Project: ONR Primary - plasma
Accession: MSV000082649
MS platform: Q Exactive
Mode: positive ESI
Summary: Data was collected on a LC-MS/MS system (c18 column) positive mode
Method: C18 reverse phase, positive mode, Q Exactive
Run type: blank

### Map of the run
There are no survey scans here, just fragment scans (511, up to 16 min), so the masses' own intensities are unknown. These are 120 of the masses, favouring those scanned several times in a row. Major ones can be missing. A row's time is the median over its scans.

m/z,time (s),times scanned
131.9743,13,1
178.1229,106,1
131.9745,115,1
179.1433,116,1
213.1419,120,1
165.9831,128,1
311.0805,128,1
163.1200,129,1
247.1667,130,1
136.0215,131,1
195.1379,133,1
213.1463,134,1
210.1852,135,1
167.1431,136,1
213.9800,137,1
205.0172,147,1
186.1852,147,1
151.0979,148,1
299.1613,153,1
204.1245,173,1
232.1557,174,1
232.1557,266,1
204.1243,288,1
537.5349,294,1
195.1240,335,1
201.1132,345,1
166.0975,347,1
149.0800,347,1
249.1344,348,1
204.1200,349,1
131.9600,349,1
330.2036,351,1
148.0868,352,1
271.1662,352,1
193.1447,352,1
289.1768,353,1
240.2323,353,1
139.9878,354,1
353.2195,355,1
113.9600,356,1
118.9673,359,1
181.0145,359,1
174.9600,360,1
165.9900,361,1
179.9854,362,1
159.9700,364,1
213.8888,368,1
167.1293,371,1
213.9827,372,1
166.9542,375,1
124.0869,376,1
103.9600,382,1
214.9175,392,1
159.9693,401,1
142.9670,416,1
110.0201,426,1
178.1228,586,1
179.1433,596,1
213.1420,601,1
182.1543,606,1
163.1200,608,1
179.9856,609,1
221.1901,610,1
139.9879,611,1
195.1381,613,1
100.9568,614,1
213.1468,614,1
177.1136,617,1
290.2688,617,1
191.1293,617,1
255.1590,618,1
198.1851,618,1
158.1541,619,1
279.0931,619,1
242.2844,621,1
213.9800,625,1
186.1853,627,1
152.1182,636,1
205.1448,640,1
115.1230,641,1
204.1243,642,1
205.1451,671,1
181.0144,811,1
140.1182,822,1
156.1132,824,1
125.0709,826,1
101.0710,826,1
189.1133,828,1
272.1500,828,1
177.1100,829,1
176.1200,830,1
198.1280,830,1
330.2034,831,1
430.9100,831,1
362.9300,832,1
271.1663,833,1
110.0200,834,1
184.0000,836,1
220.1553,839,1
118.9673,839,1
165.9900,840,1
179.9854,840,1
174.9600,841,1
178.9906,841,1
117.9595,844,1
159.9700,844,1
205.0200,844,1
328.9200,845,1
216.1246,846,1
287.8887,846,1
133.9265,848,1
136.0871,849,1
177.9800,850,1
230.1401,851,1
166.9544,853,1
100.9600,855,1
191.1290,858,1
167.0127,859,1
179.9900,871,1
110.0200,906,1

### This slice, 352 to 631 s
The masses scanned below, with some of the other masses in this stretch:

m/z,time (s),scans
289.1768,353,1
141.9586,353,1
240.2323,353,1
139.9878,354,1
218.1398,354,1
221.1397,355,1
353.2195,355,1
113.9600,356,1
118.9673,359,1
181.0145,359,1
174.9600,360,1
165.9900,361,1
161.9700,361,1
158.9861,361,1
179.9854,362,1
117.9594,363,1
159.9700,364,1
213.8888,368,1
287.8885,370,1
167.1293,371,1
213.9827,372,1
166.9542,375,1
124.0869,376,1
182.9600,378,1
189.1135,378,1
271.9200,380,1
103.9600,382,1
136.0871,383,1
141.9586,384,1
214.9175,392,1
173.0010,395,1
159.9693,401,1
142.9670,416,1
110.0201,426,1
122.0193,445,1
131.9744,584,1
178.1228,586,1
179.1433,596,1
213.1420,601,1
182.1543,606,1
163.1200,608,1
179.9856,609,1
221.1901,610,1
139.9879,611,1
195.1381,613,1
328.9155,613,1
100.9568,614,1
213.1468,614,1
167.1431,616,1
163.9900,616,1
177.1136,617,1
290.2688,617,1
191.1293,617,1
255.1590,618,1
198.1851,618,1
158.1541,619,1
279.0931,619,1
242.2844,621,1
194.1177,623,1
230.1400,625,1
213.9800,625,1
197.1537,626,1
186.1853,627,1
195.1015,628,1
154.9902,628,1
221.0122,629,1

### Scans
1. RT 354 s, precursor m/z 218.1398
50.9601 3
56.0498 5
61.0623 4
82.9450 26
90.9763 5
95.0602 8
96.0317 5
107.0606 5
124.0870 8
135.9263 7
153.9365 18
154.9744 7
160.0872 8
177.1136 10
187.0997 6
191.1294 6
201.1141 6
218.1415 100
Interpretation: Losses from the precursor: NH3 to 201.1141, HCN to 191.1294.

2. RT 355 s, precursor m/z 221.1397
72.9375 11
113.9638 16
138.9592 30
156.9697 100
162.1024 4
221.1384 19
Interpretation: Reads as inorganic or metal-containing ion.

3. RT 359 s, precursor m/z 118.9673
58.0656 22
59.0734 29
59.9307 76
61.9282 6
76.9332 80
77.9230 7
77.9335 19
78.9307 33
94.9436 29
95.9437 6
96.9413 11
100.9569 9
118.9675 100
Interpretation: Reads as inorganic or metal-containing ion.

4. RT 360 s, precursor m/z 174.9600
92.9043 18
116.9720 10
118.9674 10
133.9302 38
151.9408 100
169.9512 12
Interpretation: Reads as inorganic or metal-containing ion.

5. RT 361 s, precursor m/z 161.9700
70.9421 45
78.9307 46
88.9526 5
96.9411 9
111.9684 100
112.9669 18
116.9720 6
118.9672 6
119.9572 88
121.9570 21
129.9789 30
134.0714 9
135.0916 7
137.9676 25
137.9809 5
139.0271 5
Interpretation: Reads as inorganic or metal-containing ion.

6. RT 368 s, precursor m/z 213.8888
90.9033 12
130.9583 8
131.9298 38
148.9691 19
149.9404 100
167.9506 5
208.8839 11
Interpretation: Reads as inorganic or metal-containing ion.

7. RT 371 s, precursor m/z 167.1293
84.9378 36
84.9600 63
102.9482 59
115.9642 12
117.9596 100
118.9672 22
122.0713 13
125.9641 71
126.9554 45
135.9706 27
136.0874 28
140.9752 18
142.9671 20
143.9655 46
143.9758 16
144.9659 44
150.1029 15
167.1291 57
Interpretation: Losses from the precursor: NH3 to 150.1029, CH5N to 136.0874, C2H7N to 122.0713. Ion formula probably C8H15N4+. The call may need more than this one scan. Some main peaks are unassigned, so the spectrum may be mixed.

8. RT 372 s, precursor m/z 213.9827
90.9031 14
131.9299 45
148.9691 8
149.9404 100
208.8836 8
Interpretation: Reads as inorganic or metal-containing ion.

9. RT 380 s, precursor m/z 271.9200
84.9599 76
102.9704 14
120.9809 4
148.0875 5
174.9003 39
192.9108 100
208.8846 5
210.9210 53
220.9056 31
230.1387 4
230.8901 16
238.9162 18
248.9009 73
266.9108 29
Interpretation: Reads as inorganic or metal-containing ion.

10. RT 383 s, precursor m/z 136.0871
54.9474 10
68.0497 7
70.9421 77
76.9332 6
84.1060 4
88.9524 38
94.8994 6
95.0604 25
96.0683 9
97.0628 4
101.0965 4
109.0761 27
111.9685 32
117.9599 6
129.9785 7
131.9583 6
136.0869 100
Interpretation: Losses from the precursor: HCN to 109.0761. Ion formula probably C7H10N3+. The call may need more than this one scan.

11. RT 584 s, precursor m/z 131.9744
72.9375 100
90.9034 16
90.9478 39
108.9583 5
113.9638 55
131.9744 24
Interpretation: Reads as inorganic or metal-containing ion.

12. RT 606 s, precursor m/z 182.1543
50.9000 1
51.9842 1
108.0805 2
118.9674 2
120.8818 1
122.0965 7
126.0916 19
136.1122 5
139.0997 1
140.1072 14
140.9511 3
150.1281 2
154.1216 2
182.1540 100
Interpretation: Peaks explained: 140.1072 C8H14NO+, 136.1122 C9H14N+, 126.0916 C7H12NO+, 122.0965 C8H12N+. The ion is C11H20NO+.

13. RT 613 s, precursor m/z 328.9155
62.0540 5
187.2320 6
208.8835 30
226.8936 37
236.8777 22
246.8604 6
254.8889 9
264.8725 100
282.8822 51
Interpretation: Reads as inorganic or metal-containing ion.

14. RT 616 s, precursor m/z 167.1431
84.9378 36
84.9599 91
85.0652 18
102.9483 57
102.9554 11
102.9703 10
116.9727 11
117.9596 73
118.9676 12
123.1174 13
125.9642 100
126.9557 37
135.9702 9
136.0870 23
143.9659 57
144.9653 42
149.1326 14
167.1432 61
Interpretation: Reads as inorganic or metal-containing ion.

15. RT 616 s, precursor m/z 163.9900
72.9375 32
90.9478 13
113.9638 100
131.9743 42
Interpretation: Reads as inorganic or metal-containing ion.

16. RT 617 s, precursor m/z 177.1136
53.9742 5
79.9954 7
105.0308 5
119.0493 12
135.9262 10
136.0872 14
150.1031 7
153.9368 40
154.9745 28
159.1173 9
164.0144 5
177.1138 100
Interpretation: Losses from the precursor: HCN to 150.1031. Ion formula probably C9H13N4+. The call may need more than this one scan.

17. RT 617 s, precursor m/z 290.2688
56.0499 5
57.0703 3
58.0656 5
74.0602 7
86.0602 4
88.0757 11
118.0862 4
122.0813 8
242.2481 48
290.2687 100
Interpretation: Fragments: 242.2481 C15H32NO+, 122.0813 C4H12NO3+, 88.0757 C4H10NO+. [M+H]+ of C16H35NO3; a weak lead is N,N-bis(2-hydroxyethyl)dodecan-1-amine oxide, CCCCCCCCCCCC[N+]([O-])(CCO)CCO or something close to it. Likely class: Organonitrogen compounds.
Ranked candidates for C16H35NO3 [M+H]+: N,N-bis(2-hydroxyethyl)dodecan-1-amine oxide, CCCCCCCCCCCC[N+]([O-])(CCO)CCO 0.41; not listed 0.59

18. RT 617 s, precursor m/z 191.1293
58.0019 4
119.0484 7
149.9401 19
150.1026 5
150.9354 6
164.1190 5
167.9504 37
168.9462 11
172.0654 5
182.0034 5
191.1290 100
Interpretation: Losses from the precursor: HCN to 164.1190.

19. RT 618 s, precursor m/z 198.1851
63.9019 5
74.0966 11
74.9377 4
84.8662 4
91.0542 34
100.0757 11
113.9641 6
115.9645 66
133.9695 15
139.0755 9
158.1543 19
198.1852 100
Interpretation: Ion formula probably C12H24NO+. The call may need more than this one scan.

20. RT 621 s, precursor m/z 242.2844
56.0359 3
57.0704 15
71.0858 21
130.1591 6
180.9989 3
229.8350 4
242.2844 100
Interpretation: Peaks explained: 71.0858 C5H11+, 57.0704 C4H9+. The ion is C16H36N+. Likely class: Organonitrogen compounds.

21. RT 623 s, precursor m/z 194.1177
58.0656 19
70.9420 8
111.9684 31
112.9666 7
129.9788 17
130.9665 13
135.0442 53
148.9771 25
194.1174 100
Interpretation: Losses from the precursor: C3H9N to 135.0442. Assigned product ions: 135.0442 C8H7O2+, 58.0656 C3H8N+. C11H16NO2+; most likely C11H16NO2 as [M]+. No structure assigned.

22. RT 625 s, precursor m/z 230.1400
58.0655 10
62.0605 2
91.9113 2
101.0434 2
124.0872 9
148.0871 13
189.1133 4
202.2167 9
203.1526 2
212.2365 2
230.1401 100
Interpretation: Assigned product ions: 189.1133 C10H13N4+, 148.0871 C8H10N3+, 124.0872 C6H10N3+, 58.0655 C3H8N+. Ion formula probably C12H16N5+.

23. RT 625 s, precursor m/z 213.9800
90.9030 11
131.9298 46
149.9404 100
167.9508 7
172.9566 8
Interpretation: Reads as inorganic or metal-containing ion.

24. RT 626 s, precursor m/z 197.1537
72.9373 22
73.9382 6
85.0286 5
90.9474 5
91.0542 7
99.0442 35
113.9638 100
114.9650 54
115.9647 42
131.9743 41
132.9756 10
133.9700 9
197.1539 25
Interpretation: Reads as inorganic or metal-containing ion.

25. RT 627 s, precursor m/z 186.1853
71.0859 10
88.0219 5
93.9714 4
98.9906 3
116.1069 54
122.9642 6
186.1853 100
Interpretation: Peaks explained: 116.1069 C6H14NO+, 71.0859 C5H11+. C11H24NO+; most likely C11H23NO as [M+H]+. No structure assigned.
Ranked candidates for C11H23NO [M+H]+: CCC(C)CNC(=O)C(C)C(C)C (in silico) 0.12; N-[(2S)-2-methylbutyl]hexanamide, CCCCCC(=O)NCC(C)CC 0.08; 3-methyl-N-(2-methylbutyl)pentanamide, CCC(C)CNC(=O)CC(C)CC 0.08; N-pentylhexanamide, CCCCCNC(=O)CCCCC 0.07; not listed 0.65

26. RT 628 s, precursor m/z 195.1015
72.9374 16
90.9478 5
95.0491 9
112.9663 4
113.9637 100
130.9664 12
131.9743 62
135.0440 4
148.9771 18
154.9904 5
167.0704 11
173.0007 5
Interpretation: Losses from the precursor: C2H4 to 167.0704. Fragment formulas: 167.0704 C9H11O3+, 135.0440 C8H7O2+, 95.0491 C6H7O+. Ion formula probably C11H15O3+. Some main peaks are unassigned, so the spectrum may be mixed.

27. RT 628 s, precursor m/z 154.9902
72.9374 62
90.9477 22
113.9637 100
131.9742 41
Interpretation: Reads as inorganic or metal-containing ion.

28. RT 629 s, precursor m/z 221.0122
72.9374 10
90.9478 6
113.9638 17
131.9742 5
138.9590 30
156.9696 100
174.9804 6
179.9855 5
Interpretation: Reads as inorganic or metal-containing ion.

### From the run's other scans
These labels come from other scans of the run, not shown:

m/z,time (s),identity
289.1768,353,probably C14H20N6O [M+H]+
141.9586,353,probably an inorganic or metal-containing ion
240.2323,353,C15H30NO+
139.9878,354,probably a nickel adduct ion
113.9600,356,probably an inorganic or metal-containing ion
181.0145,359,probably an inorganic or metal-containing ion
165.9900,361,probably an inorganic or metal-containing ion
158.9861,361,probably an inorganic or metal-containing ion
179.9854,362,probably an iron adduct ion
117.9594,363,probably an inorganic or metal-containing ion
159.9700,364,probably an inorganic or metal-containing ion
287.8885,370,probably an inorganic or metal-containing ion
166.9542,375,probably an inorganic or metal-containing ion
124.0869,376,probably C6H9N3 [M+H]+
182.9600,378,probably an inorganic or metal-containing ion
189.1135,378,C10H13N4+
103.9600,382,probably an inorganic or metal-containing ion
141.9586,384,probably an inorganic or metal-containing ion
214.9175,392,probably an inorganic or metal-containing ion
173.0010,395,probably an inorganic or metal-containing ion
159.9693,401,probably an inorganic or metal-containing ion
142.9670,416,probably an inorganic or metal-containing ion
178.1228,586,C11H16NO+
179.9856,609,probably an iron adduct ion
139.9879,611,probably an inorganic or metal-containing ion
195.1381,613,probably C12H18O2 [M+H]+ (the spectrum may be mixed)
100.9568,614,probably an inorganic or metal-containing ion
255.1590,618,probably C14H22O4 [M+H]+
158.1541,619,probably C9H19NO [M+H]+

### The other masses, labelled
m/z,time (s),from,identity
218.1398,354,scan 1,unassigned
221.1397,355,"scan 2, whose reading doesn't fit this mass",unassigned
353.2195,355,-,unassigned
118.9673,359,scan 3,probably an inorganic or metal-containing ion
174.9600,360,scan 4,probably an inorganic or metal-containing ion
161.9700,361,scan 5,probably an inorganic or metal-containing ion
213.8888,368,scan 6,probably an inorganic or metal-containing ion
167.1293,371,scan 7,tentatively C8H15N4+ (the spectrum may be mixed)
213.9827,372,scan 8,probably an inorganic or metal-containing ion
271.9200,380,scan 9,probably an inorganic or metal-containing ion
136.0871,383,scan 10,tentatively C7H10N3+
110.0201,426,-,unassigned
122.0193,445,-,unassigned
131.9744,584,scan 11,probably an inorganic or metal-containing ion
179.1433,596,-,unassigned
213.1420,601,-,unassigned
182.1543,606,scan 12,C11H20NO+
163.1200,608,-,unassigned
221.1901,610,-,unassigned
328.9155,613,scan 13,probably an inorganic or metal-containing ion
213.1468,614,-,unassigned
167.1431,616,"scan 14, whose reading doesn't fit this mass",unassigned
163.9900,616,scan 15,probably an inorganic or metal-containing ion
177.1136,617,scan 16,tentatively C9H13N4+
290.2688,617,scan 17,"tentatively N,N-bis(2-hydroxyethyl)dodecan-1-amine oxide or an isomer, C16H35NO3 [M+H]+, usually a lab contaminant"
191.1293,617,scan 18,unassigned
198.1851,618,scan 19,tentatively C12H24NO+
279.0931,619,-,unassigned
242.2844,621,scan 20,C16H36N+
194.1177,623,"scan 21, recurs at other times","probably C11H16NO2 [M]+ (perhaps background, or a peak's tail)"
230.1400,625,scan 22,tentatively C12H16N5+
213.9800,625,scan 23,probably an inorganic or metal-containing ion
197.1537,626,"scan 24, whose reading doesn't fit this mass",unassigned
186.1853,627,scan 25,probably C11H23NO [M+H]+
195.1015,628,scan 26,tentatively C11H15O3+ (the spectrum may be mixed)
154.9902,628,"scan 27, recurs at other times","probably an inorganic or metal-containing ion (perhaps background, or a peak's tail)"
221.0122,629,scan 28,probably an inorganic or metal-containing ion